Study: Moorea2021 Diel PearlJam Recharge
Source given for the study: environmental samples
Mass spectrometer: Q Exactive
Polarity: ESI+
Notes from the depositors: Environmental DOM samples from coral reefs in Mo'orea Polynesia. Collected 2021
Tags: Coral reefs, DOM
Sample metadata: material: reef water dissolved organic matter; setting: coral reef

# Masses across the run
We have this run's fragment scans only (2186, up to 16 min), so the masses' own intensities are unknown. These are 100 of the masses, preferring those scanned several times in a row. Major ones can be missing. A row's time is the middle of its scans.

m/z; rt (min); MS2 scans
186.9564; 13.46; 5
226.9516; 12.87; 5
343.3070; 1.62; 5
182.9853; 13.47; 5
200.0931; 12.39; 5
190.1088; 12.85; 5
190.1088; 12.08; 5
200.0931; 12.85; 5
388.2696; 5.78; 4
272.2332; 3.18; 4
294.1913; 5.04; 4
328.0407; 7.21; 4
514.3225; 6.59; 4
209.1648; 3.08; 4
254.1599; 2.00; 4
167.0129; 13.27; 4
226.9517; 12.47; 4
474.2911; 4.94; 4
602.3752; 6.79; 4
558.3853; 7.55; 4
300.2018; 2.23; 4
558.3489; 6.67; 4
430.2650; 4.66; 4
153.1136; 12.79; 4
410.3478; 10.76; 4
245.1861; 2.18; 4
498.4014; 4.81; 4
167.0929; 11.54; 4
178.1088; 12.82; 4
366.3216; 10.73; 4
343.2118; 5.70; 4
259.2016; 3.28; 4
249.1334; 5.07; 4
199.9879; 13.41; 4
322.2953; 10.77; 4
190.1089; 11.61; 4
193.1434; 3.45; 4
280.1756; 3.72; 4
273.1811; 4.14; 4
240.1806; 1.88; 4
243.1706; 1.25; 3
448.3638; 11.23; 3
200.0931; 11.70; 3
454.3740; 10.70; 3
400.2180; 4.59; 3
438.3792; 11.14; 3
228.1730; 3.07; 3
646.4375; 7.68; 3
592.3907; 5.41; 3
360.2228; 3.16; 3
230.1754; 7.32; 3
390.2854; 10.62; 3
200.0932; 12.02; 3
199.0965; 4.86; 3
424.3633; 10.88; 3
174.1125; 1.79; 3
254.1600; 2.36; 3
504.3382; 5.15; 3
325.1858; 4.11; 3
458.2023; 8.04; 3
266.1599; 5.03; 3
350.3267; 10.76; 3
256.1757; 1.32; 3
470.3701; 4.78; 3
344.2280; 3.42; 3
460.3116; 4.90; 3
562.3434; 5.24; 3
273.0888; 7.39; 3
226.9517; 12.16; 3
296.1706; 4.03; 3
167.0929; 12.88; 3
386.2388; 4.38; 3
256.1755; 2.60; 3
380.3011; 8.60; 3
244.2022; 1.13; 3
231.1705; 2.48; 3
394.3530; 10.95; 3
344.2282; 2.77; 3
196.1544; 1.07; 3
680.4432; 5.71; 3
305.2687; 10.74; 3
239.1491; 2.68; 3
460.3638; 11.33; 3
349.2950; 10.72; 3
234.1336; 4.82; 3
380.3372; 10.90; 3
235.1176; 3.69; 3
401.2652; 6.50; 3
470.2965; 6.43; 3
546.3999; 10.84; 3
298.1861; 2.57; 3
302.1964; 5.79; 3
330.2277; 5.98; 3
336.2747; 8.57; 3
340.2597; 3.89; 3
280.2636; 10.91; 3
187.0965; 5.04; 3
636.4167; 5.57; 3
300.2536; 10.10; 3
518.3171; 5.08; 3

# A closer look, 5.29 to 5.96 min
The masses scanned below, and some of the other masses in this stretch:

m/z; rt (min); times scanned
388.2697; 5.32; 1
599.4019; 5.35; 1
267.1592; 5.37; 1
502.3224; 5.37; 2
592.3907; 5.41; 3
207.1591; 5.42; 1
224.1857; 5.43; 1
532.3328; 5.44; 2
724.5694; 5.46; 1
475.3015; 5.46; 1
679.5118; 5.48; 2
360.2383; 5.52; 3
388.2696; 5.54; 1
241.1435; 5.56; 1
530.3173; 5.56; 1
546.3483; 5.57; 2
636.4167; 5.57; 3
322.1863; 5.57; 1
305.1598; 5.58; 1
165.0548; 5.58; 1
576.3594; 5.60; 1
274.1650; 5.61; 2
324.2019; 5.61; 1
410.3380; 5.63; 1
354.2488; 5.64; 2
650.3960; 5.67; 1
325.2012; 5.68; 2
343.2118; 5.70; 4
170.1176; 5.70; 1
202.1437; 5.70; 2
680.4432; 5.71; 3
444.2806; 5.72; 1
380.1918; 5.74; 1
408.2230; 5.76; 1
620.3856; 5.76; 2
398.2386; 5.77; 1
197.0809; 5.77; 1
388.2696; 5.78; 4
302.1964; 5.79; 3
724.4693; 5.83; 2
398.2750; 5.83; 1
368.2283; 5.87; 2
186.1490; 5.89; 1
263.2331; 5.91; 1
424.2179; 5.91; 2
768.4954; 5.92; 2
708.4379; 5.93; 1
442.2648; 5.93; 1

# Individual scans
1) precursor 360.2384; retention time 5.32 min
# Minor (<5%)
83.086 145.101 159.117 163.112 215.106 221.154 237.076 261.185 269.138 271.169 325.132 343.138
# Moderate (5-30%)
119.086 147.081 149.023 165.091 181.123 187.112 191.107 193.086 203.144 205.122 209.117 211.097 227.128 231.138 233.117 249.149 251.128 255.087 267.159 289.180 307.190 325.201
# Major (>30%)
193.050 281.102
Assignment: Reads as calcium adduct ion (CaC13H37N4O3Na+). Estimated probability 0.61.

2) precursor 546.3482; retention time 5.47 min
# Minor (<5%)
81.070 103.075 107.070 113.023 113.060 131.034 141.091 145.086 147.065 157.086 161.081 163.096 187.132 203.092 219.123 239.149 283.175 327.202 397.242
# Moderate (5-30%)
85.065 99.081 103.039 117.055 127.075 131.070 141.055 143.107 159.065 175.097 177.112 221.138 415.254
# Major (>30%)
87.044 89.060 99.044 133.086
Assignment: Ion C24H52NO12+, likely [M+NH4]+ of C24H48O12; structure open. Estimated probability 0.86.
Fragment ions: m/z 415.254 C18H39O10+ loss of C6H13NO2; m/z 221.138 C10H21O5+; m/z 219.123 C10H19O5+; m/z 203.092 C9H15O5+; m/z 177.112 C8H17O4+; m/z 175.097 C8H15O4+; m/z 159.065 C7H11O4+; m/z 143.107 C8H15O2+; m/z 141.055 C7H9O3+; m/z 133.086 C6H13O3+; m/z 131.070 C6H11O3+; m/z 127.075 C7H11O2+; m/z 117.055 C5H9O3+; m/z 103.075 C5H11O2+; m/z 103.039 C4H7O3+; m/z 99.081 C6H11O+; m/z 99.044 C5H7O2+; m/z 89.060 C4H9O2+; m/z 87.044 C4H7O2+; m/z 85.065 C5H9O+
Structure candidates, most likely first: C=COCCOCCOCCOCCOCCOCCOCCOCCOCCOCCOCCO as [M+NH4]+, p=0.24; C1COCCOCCOCCOCCOCCOCCOCCOCCOCCOCCOCCO1 as [M+NH4]+, p=0.07; NCCOCCOCCOCCOCCOCCOCCOCCOCCOCCOCCOCCO as [M+H]+, p=0.05; C=CCOCC(O)COCCOCCOCCOCCOCCOCCOCCOCCOCCO as [M+NH4]+ (in silico), p=0.03; not listed, p=0.61

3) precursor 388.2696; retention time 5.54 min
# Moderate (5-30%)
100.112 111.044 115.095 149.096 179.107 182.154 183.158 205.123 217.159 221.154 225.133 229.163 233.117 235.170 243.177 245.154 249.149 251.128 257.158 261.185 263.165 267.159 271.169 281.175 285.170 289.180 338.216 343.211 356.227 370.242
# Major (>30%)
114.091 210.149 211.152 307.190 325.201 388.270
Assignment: Ion formula probably C20H38NO6+. A better scan would help confirm this.

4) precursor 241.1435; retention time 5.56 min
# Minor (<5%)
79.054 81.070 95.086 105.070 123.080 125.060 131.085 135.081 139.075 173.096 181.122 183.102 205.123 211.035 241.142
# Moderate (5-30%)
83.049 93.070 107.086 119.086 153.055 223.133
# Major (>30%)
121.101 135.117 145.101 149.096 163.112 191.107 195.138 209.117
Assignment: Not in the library, but it fragments like 6-Acetoxy-piliformic-acid (CC(=O)OCCCCCC=C(C(=O)O)C(C)C(=O)O) offset by -31.9898 = -O2. Likely C13H20O4, observed as [M+H]+. The scaffold is a hypothesis.
Fragment ions: m/z 241.142 precursor; m/z 223.133 C13H19O3+ loss of H2O; m/z 209.117 C12H17O3+ loss of CH4O; m/z 195.138 C12H19O2+ loss of CH2O2; m/z 181.122 C11H17O2+ loss of C2H4O2; m/z 163.112 C11H15O+ loss of C2H6O3; m/z 149.096 C10H13O+ loss of C3H8O3; m/z 145.101 C11H13+; m/z 135.117 C10H15+ loss of C3H6O4; m/z 131.085 C10H11+; m/z 125.060 C7H9O2+ loss of C6H12O2; m/z 121.101 C9H13+ loss of C4H8O4; m/z 93.070 C7H9+ loss of C6H12O4; m/z 79.054 C6H7+ loss of C7H14O4

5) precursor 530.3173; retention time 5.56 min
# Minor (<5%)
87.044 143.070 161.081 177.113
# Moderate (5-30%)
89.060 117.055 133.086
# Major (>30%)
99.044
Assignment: [M+NH4]+ of C23H44O12; best candidate, uncertain: C=CC(=O)OCCOCCOCCOCCOCCOCCOCCOCCOCCOCCO. Estimated probability 0.64. Class: Carboxylic acids and derivatives.
Fragment ions: m/z 133.086 C6H13O3+; m/z 117.055 C5H9O3+; m/z 99.044 C5H7O2+; m/z 89.060 C4H9O2+
Structure candidates for C23H44O12 [M+NH4]+, most likely first: C=CC(=O)OCCOCCOCCOCCOCCOCCOCCOCCOCCOCCO, p=0.64; not listed, p=0.36

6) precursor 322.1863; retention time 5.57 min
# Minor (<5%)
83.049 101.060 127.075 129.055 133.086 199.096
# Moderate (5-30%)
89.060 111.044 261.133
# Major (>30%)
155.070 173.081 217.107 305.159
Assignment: [M+NH4]+ of C14H24O7; best candidate, uncertain: 1,4,7,10,13-pentaoxacyclononadecane-14,19-dione, O=C1CCCCC(=O)OCCOCCOCCOCCO1. Estimated probability 0.53.
Fragment ions: m/z 305.159 C14H25O7+ loss of NH3; m/z 261.133 C12H21O6+ loss of C2H7NO; m/z 217.107 C10H17O5+ loss of C4H11NO2; m/z 173.081 C8H13O4+ loss of C6H15NO3; m/z 155.070 C8H11O3+; m/z 129.055 C6H9O3+ loss of C8H19NO4; m/z 111.044 C6H7O2+; m/z 89.060 C4H9O2+; m/z 83.049 C5H7O+
Structure candidates for C14H24O7 [M+NH4]+, most likely first: 1,4,7,10,13-pentaoxacyclononadecane-14,19-dione, O=C1CCCCC(=O)OCCOCCOCCOCCO1, p=0.53; not listed, p=0.47

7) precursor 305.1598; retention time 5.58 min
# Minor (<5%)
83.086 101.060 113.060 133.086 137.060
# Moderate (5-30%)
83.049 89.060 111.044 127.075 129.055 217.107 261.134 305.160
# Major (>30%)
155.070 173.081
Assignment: Comes out with scan 6, and together they fit one molecule, C14H24O7, as [M+NH4]+ there and [M+H]+ here. The ion is then C14H25O7+.
Fragment ions: m/z 305.160 precursor; m/z 261.134 C12H21O6+ loss of C2H4O; m/z 217.107 C10H17O5+ loss of C4H8O2; m/z 173.081 C8H13O4+ loss of C6H12O3; m/z 155.070 C8H11O3+ loss of C6H14O4; m/z 129.055 C6H9O3+ loss of C8H16O4; m/z 127.075 C7H11O2+ loss of C7H14O5; m/z 111.044 C6H7O2+ loss of C8H18O5; m/z 89.060 C4H9O2+; m/z 83.049 C5H7O+

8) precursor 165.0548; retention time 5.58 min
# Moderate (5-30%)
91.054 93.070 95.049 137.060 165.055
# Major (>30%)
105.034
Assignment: The ion is C9H9O3+. Estimated probability 1.00.
Fragment ions: m/z 165.055 precursor; m/z 137.060 C8H9O2+ loss of CO; m/z 105.034 C7H5O+ loss of C2H4O2; m/z 95.049 C6H7O+ loss of C3H2O2; m/z 93.070 C7H9+ loss of C2O3; m/z 91.054 C7H7+ loss of C2H2O3

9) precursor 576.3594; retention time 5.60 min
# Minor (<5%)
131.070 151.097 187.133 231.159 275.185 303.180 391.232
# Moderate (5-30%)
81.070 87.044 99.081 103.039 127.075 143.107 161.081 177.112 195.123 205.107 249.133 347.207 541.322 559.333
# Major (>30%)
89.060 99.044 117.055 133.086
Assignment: Ion C25H54NO13+, likely [M+NH4]+ of C25H50O13; structure open. Estimated probability 0.99.
Fragment ions: m/z 559.333 C25H51O13+ loss of NH3; m/z 541.322 C25H49O12+ loss of H2O + NH3; m/z 249.133 C11H21O6+; m/z 231.159 C12H23O4+; m/z 205.107 C9H17O5+; m/z 195.123 C8H19O5+; m/z 187.133 C10H19O3+; m/z 177.112 C8H17O4+; m/z 161.081 C7H13O4+; m/z 143.107 C8H15O2+; m/z 133.086 C6H13O3+; m/z 127.075 C7H11O2+; m/z 117.055 C5H9O3+; m/z 103.039 C4H7O3+; m/z 99.081 C6H11O+; m/z 99.044 C5H7O2+; m/z 89.060 C4H9O2+; m/z 87.044 C4H7O2+; m/z 81.070 C6H9+

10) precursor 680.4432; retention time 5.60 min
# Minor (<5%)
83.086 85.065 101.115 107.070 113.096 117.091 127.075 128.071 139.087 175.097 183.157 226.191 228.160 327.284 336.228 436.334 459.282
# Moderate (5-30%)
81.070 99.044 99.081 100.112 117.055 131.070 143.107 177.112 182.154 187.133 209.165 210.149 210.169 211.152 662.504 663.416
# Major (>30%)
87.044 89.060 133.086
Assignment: The ion is C30H66NO15+. Estimated probability 0.96. Class: Organooxygen compounds. A better scan would help confirm this.
Fragment ions: m/z 663.416 C30H63O15+ loss of NH3; m/z 210.149 C12H20NO2+; m/z 187.133 C10H19O3+; m/z 182.154 C11H20NO+; m/z 177.112 C8H17O4+; m/z 143.107 C8H15O2+; m/z 133.086 C6H13O3+; m/z 131.070 C6H11O3+; m/z 117.055 C5H9O3+; m/z 99.081 C6H11O+; m/z 99.044 C5H7O2+; m/z 89.060 C4H9O2+; m/z 87.044 C4H7O2+; m/z 81.070 C6H9+

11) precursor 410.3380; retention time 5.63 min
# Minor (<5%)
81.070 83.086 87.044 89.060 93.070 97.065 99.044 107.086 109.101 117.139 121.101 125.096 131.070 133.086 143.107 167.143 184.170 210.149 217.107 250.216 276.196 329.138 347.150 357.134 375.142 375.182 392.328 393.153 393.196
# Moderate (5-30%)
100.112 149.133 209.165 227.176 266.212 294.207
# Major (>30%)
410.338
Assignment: Ion formula probably C23H44N3O3+. Estimated probability 0.75.
Fragment ions: m/z 410.338 precursor; m/z 392.328 C23H42N3O2+ loss of H2O; m/z 294.207 C17H28NO3+ loss of C6H16N2; m/z 266.212 C16H28NO2+ loss of C7H16N2O; m/z 250.216 C16H28NO+ loss of C7H16N2O2; m/z 227.176 C12H23N2O2+ loss of C11H21NO; m/z 209.165 C12H21N2O+; m/z 184.170 C11H22NO+; m/z 167.143 C11H19O+; m/z 149.133 C11H17+; m/z 143.107 C8H15O2+; m/z 121.101 C9H13+; m/z 117.139 C6H17N2+; m/z 107.086 C8H11+; m/z 100.112 C6H14N+; m/z 99.044 C5H7O2+; m/z 97.065 C6H9O+; m/z 93.070 C7H9+; m/z 87.044 C4H7O2+; m/z 83.086 C6H11+; m/z 81.070 C6H9+

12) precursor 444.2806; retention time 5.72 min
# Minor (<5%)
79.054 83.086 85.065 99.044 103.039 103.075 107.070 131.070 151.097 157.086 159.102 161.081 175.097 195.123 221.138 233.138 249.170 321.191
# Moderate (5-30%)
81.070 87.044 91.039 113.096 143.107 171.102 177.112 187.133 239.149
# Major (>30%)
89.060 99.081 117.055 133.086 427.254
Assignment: Ion C19H42NO10+, likely [M+NH4]+ of C19H38O10; structure open. Estimated probability 0.97.
Fragment ions: m/z 427.254 C19H39O10+ loss of NH3; m/z 239.149 C10H23O6+; m/z 221.138 C10H21O5+; m/z 187.133 C10H19O3+; m/z 177.112 C8H17O4+; m/z 171.102 C9H15O3+; m/z 159.102 C8H15O3+; m/z 143.107 C8H15O2+; m/z 133.086 C6H13O3+; m/z 131.070 C6H11O3+; m/z 117.055 C5H9O3+; m/z 113.096 C7H13O+; m/z 103.039 C4H7O3+; m/z 99.081 C6H11O+; m/z 91.039 C3H7O3+; m/z 89.060 C4H9O2+; m/z 87.044 C4H7O2+; m/z 81.070 C6H9+; m/z 79.054 C6H7+

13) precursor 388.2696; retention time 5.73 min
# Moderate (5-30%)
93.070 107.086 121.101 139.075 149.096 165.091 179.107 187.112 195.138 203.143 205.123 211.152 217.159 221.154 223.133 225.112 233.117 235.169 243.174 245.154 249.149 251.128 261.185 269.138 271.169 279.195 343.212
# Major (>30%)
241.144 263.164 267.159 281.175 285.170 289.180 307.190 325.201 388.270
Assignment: Ion formula probably C20H38NO6+. Estimated probability 0.76.
Fragment ions: m/z 388.270 precursor; m/z 343.212 C18H31O6+ loss of C2H7N; m/z 325.201 C18H29O5+; m/z 307.190 C18H27O4+; m/z 289.180 C18H25O3+; m/z 285.170 C15H25O5+ loss of C5H13NO; m/z 279.195 C17H27O3+; m/z 271.169 C18H23O2+; m/z 261.185 C17H25O2+; m/z 243.174 C17H23O+; m/z 241.144 C13H21O4+ loss of C7H17NO2; m/z 205.123 C13H17O2+; m/z 203.143 C14H19O+; m/z 195.138 C12H19O2+ loss of C8H19NO4; m/z 187.112 C13H15O+; m/z 179.107 C11H15O2+; m/z 165.091 C10H13O2+; m/z 149.096 C10H13O+; m/z 139.075 C8H11O2+; m/z 121.101 C9H13+; m/z 107.086 C8H11+; m/z 93.070 C7H9+

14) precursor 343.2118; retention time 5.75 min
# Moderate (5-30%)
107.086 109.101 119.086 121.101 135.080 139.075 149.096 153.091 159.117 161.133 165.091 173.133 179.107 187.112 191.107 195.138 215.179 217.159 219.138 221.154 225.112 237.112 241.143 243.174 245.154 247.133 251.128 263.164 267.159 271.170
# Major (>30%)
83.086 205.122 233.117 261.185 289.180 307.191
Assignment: Ion C18H31O6+, likely [M+H]+ of C18H30O6; structure open. Estimated probability 0.87.
Fragment ions: m/z 307.191 C18H27O4+ loss of 2 H2O; m/z 289.180 C18H25O3+ loss of 3 H2O; m/z 271.170 C18H23O2+; m/z 267.159 C15H23O4+ loss of C3H8O2; m/z 263.164 C16H23O3+; m/z 261.185 C17H25O2+; m/z 247.133 C15H19O3+; m/z 245.154 C16H21O2+; m/z 243.174 C17H23O+; m/z 241.143 C13H21O4+ loss of C5H10O2; m/z 225.112 C12H17O4+ loss of C6H14O2; m/z 221.154 C14H21O2+ loss of C4H10O4; m/z 217.159 C15H21O+; m/z 215.179 C16H23+; m/z 195.138 C12H19O2+ loss of C6H12O4; m/z 187.112 C13H15O+; m/z 179.107 C11H15O2+ loss of C7H16O4; m/z 173.133 C13H17+; m/z 165.091 C10H13O2+ loss of C8H18O4; m/z 161.133 C12H17+ loss of C6H14O6; m/z 159.117 C12H15+; m/z 153.091 C9H13O2+ loss of C9H18O4; m/z 149.096 C10H13O+ loss of C8H18O5; m/z 139.075 C8H11O2+; m/z 135.080 C9H11O+; m/z 121.101 C9H13+; m/z 119.086 C9H11+; m/z 109.101 C8H13+; m/z 107.086 C8H11+; m/z 83.086 C6H11+

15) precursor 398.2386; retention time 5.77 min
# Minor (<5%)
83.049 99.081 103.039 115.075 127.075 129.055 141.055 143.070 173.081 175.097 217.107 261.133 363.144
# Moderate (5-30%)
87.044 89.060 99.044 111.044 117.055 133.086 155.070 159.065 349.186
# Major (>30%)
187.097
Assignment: Ion C17H36NO9+, likely [M+NH4]+ of C17H32O9; structure open. Estimated probability 0.91.
Fragment ions: m/z 349.186 C16H29O8+; m/z 187.097 C9H15O4+; m/z 175.097 C8H15O4+; m/z 173.081 C8H13O4+; m/z 159.065 C7H11O4+; m/z 155.070 C8H11O3+; m/z 133.086 C6H13O3+; m/z 117.055 C5H9O3+; m/z 111.044 C6H7O2+; m/z 99.044 C5H7O2+; m/z 89.060 C4H9O2+; m/z 87.044 C4H7O2+

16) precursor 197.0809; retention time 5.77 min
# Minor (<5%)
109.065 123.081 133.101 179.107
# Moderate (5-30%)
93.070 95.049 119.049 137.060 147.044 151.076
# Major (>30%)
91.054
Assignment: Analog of 4-Hydroxyphenyllactic acid (CC(O)(C(=O)O)c1ccc(O)cc1); mass difference +14.0157, +CH2. So [M+H]+ of C10H12O4. The scaffold is a hypothesis.
Fragment ions: m/z 151.076 C9H11O2+ loss of CH2O2; m/z 147.044 C9H7O2+; m/z 137.060 C8H9O2+ loss of C2H4O2; m/z 119.049 C8H7O+ loss of C2H6O3; m/z 109.065 C7H9O+ loss of C3H4O3; m/z 95.049 C6H7O+ loss of C4H6O3; m/z 91.054 C7H7+ loss of C3H6O4

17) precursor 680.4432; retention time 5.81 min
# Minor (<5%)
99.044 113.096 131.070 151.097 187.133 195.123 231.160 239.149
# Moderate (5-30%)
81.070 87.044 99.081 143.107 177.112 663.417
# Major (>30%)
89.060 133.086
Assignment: Tentatively OCCOCCOCCOCCOCCOCCOCCCCOCCOCCOCCOCCOCCOCCOCCO or a related isomer (C30H62O15, [M+NH4]+). Estimated probability 0.52. Class: Organooxygen compounds.
Fragment ions: m/z 663.417 C30H63O15+ loss of NH3; m/z 177.112 C8H17O4+; m/z 143.107 C8H15O2+; m/z 133.086 C6H13O3+; m/z 131.070 C6H11O3+; m/z 113.096 C7H13O+; m/z 99.081 C6H11O+; m/z 99.044 C5H7O2+; m/z 89.060 C4H9O2+; m/z 87.044 C4H7O2+; m/z 81.070 C6H9+

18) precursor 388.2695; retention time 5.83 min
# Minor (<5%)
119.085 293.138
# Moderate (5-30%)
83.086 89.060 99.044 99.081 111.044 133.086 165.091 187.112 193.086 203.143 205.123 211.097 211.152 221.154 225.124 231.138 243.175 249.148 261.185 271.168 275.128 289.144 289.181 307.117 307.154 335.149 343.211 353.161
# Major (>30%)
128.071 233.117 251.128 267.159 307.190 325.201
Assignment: Ion formula probably C20H38NO6+. Estimated probability 0.52.
Fragment ions: m/z 343.211 C18H31O6+ loss of C2H7N; m/z 325.201 C18H29O5+; m/z 307.190 C18H27O4+; m/z 289.181 C18H25O3+; m/z 261.185 C17H25O2+; m/z 243.175 C17H23O+; m/z 211.097 C11H15O4+; m/z 205.123 C13H17O2+; m/z 203.143 C14H19O+; m/z 193.086 C11H13O3+; m/z 187.112 C13H15O+; m/z 165.091 C10H13O2+; m/z 133.086 C6H13O3+; m/z 119.085 C9H11+; m/z 111.044 C6H7O2+; m/z 99.081 C6H11O+; m/z 99.044 C5H7O2+; m/z 89.060 C4H9O2+; m/z 83.086 C6H11+

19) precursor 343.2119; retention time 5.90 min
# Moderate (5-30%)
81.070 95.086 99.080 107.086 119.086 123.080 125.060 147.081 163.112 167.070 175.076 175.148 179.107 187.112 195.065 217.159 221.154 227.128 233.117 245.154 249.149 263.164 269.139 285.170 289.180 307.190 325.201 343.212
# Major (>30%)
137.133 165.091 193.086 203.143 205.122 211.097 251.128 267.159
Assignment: Ion C18H31O6+, likely [M+H]+ of C18H30O6; structure open. Estimated probability 0.80.
Fragment ions: m/z 343.212 precursor; m/z 325.201 C18H29O5+ loss of H2O; m/z 307.190 C18H27O4+ loss of 2 H2O; m/z 289.180 C18H25O3+ loss of 3 H2O; m/z 285.170 C15H25O5+ loss of C3H6O; m/z 269.139 C14H21O5+ loss of C4H10O; m/z 267.159 C15H23O4+ loss of C3H8O2; m/z 263.164 C16H23O3+; m/z 249.149 C15H21O3+; m/z 245.154 C16H21O2+; m/z 227.128 C12H19O4+ loss of C6H12O2; m/z 221.154 C14H21O2+ loss of C4H10O4; m/z 217.159 C15H21O+; m/z 211.097 C11H15O4+ loss of C7H16O2; m/z 187.112 C13H15O+; m/z 179.107 C11H15O2+ loss of C7H16O4; m/z 175.148 C13H19+ loss of C5H12O6; m/z 175.076 C11H11O2+; m/z 167.070 C9H11O3+ loss of C9H20O3; m/z 165.091 C10H13O2+ loss of C8H18O4; m/z 163.112 C11H15O+ loss of C7H16O5; m/z 147.081 C10H11O+; m/z 137.133 C10H17+; m/z 125.060 C7H9O2+; m/z 123.080 C8H11O+; m/z 119.086 C9H11+; m/z 107.086 C8H11+; m/z 99.080 C6H11O+; m/z 95.086 C7H11+; m/z 81.070 C6H9+

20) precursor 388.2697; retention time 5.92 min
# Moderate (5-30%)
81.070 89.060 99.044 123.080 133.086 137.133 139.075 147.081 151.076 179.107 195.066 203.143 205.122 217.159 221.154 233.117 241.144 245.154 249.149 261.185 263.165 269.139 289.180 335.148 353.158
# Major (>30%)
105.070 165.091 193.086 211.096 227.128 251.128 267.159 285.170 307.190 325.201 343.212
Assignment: Ion C20H38NO6+, likely [M+NH4]+ of C20H34O6; structure open. Estimated probability 0.86.
Fragment ions: m/z 343.212 C18H31O6+ loss of C2H7N; m/z 325.201 C18H29O5+; m/z 307.190 C18H27O4+; m/z 289.180 C18H25O3+; m/z 285.170 C15H25O5+ loss of C5H13NO; m/z 261.185 C17H25O2+; m/z 241.144 C13H21O4+ loss of C7H17NO2; m/z 227.128 C12H19O4+ loss of C8H19NO2; m/z 211.096 C11H15O4+; m/z 205.122 C13H17O2+; m/z 203.143 C14H19O+; m/z 195.066 C10H11O4+; m/z 193.086 C11H13O3+; m/z 179.107 C11H15O2+; m/z 165.091 C10H13O2+; m/z 151.076 C9H11O2+; m/z 147.081 C10H11O+; m/z 139.075 C8H11O2+; m/z 137.133 C10H17+; m/z 133.086 C6H13O3+; m/z 123.080 C8H11O+; m/z 105.070 C8H9+; m/z 99.044 C5H7O2+; m/z 89.060 C4H9O2+; m/z 81.070 C6H9+

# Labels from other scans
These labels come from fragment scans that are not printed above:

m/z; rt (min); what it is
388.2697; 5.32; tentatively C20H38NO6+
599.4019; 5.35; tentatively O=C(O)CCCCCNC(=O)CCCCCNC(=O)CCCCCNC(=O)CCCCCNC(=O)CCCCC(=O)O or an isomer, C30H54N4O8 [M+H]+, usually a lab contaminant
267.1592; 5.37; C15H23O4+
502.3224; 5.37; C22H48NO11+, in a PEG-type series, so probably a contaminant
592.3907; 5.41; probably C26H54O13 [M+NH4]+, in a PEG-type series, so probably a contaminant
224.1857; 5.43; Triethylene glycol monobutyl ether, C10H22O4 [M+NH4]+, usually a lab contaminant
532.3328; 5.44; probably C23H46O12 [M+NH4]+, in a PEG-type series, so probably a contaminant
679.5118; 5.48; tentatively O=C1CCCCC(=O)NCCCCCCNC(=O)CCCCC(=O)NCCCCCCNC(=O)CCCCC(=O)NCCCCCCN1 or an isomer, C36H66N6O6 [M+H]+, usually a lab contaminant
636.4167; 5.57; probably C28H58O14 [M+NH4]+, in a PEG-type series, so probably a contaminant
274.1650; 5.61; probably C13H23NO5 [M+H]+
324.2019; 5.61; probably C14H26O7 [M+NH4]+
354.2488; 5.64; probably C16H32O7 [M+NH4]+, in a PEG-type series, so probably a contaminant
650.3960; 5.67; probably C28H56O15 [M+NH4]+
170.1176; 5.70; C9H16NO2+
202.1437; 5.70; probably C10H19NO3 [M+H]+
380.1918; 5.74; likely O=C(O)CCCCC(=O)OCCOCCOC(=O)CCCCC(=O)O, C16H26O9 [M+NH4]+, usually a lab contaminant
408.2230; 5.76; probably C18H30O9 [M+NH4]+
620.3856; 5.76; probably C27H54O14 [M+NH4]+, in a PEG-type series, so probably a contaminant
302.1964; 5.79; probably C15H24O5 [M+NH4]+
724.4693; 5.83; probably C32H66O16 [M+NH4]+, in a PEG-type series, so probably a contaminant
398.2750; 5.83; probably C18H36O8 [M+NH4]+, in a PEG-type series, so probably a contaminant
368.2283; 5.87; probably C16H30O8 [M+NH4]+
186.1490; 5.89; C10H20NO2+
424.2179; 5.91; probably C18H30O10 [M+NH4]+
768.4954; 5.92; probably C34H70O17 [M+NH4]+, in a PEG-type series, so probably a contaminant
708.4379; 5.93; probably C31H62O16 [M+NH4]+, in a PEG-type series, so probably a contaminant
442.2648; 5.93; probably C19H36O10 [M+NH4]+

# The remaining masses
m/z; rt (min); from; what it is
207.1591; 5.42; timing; probably [M+H]+ of the molecule that gives 224.1857 (Triethylene glycol monobutyl ether), usually a lab contaminant
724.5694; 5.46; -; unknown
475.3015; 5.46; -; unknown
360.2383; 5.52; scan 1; probably a calcium adduct ion
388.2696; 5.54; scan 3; tentatively C20H38NO6+
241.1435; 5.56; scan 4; probably C13H20O4 [M+H]+
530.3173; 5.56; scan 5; tentatively C=CC(=O)OCCOCCOCCOCCOCCOCCOCCOCCOCCOCCO, C23H44O12 [M+NH4]+, usually a lab contaminant
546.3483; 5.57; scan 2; probably C24H48O12 [M+NH4]+, in a PEG-type series, so probably a contaminant
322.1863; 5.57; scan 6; tentatively 1,4,7,10,13-pentaoxacyclononadecane-14,19-dione, C14H24O7 [M+NH4]+, usually a lab contaminant
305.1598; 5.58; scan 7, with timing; probably [M+H]+ of the molecule that gives 322.1863 (C14H24O7), usually a lab contaminant
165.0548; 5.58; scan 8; C9H9O3+
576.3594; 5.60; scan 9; probably C25H50O13 [M+NH4]+, in a PEG-type series, so probably a contaminant
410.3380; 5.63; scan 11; tentatively C23H44N3O3+
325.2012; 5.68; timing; probably [M+H-H2O]+ of the molecule that gives 343.2118 (C18H30O6)
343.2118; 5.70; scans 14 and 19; probably C18H30O6 [M+H]+
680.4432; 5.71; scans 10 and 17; tentatively OCCOCCOCCOCCOCCOCCOCCCCOCCOCCOCCOCCOCCOCCOCCO or an isomer, C30H62O15 [M+NH4]+, usually a lab contaminant
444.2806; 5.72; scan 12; probably C19H38O10 [M+NH4]+, in a PEG-type series, so probably a contaminant
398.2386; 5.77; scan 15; probably C17H32O9 [M+NH4]+
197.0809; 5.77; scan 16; probably C10H12O4 [M+H]+
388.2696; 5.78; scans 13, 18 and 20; probably C20H34O6 [M+NH4]+
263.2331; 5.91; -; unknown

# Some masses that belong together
- At 5.43 min, 2 masses probably come from one molecule, Triethylene glycol monobutyl ether (C10H22O4), usually a lab contaminant: 224.1857 [M+NH4]+ and 207.1591 [M+H]+.
- At 5.57 min, 2 masses probably come from one molecule, tentatively 1,4,7,10,13-pentaoxacyclononadecane-14,19-dione (C14H24O7), usually a lab contaminant: 322.1863 [M+NH4]+ and 305.1598 [M+H]+.
- At 5.70 min, 2 masses probably come from one molecule, C18H30O6: 343.2118 [M+H]+ and 325.2012 [M+H-H2O]+.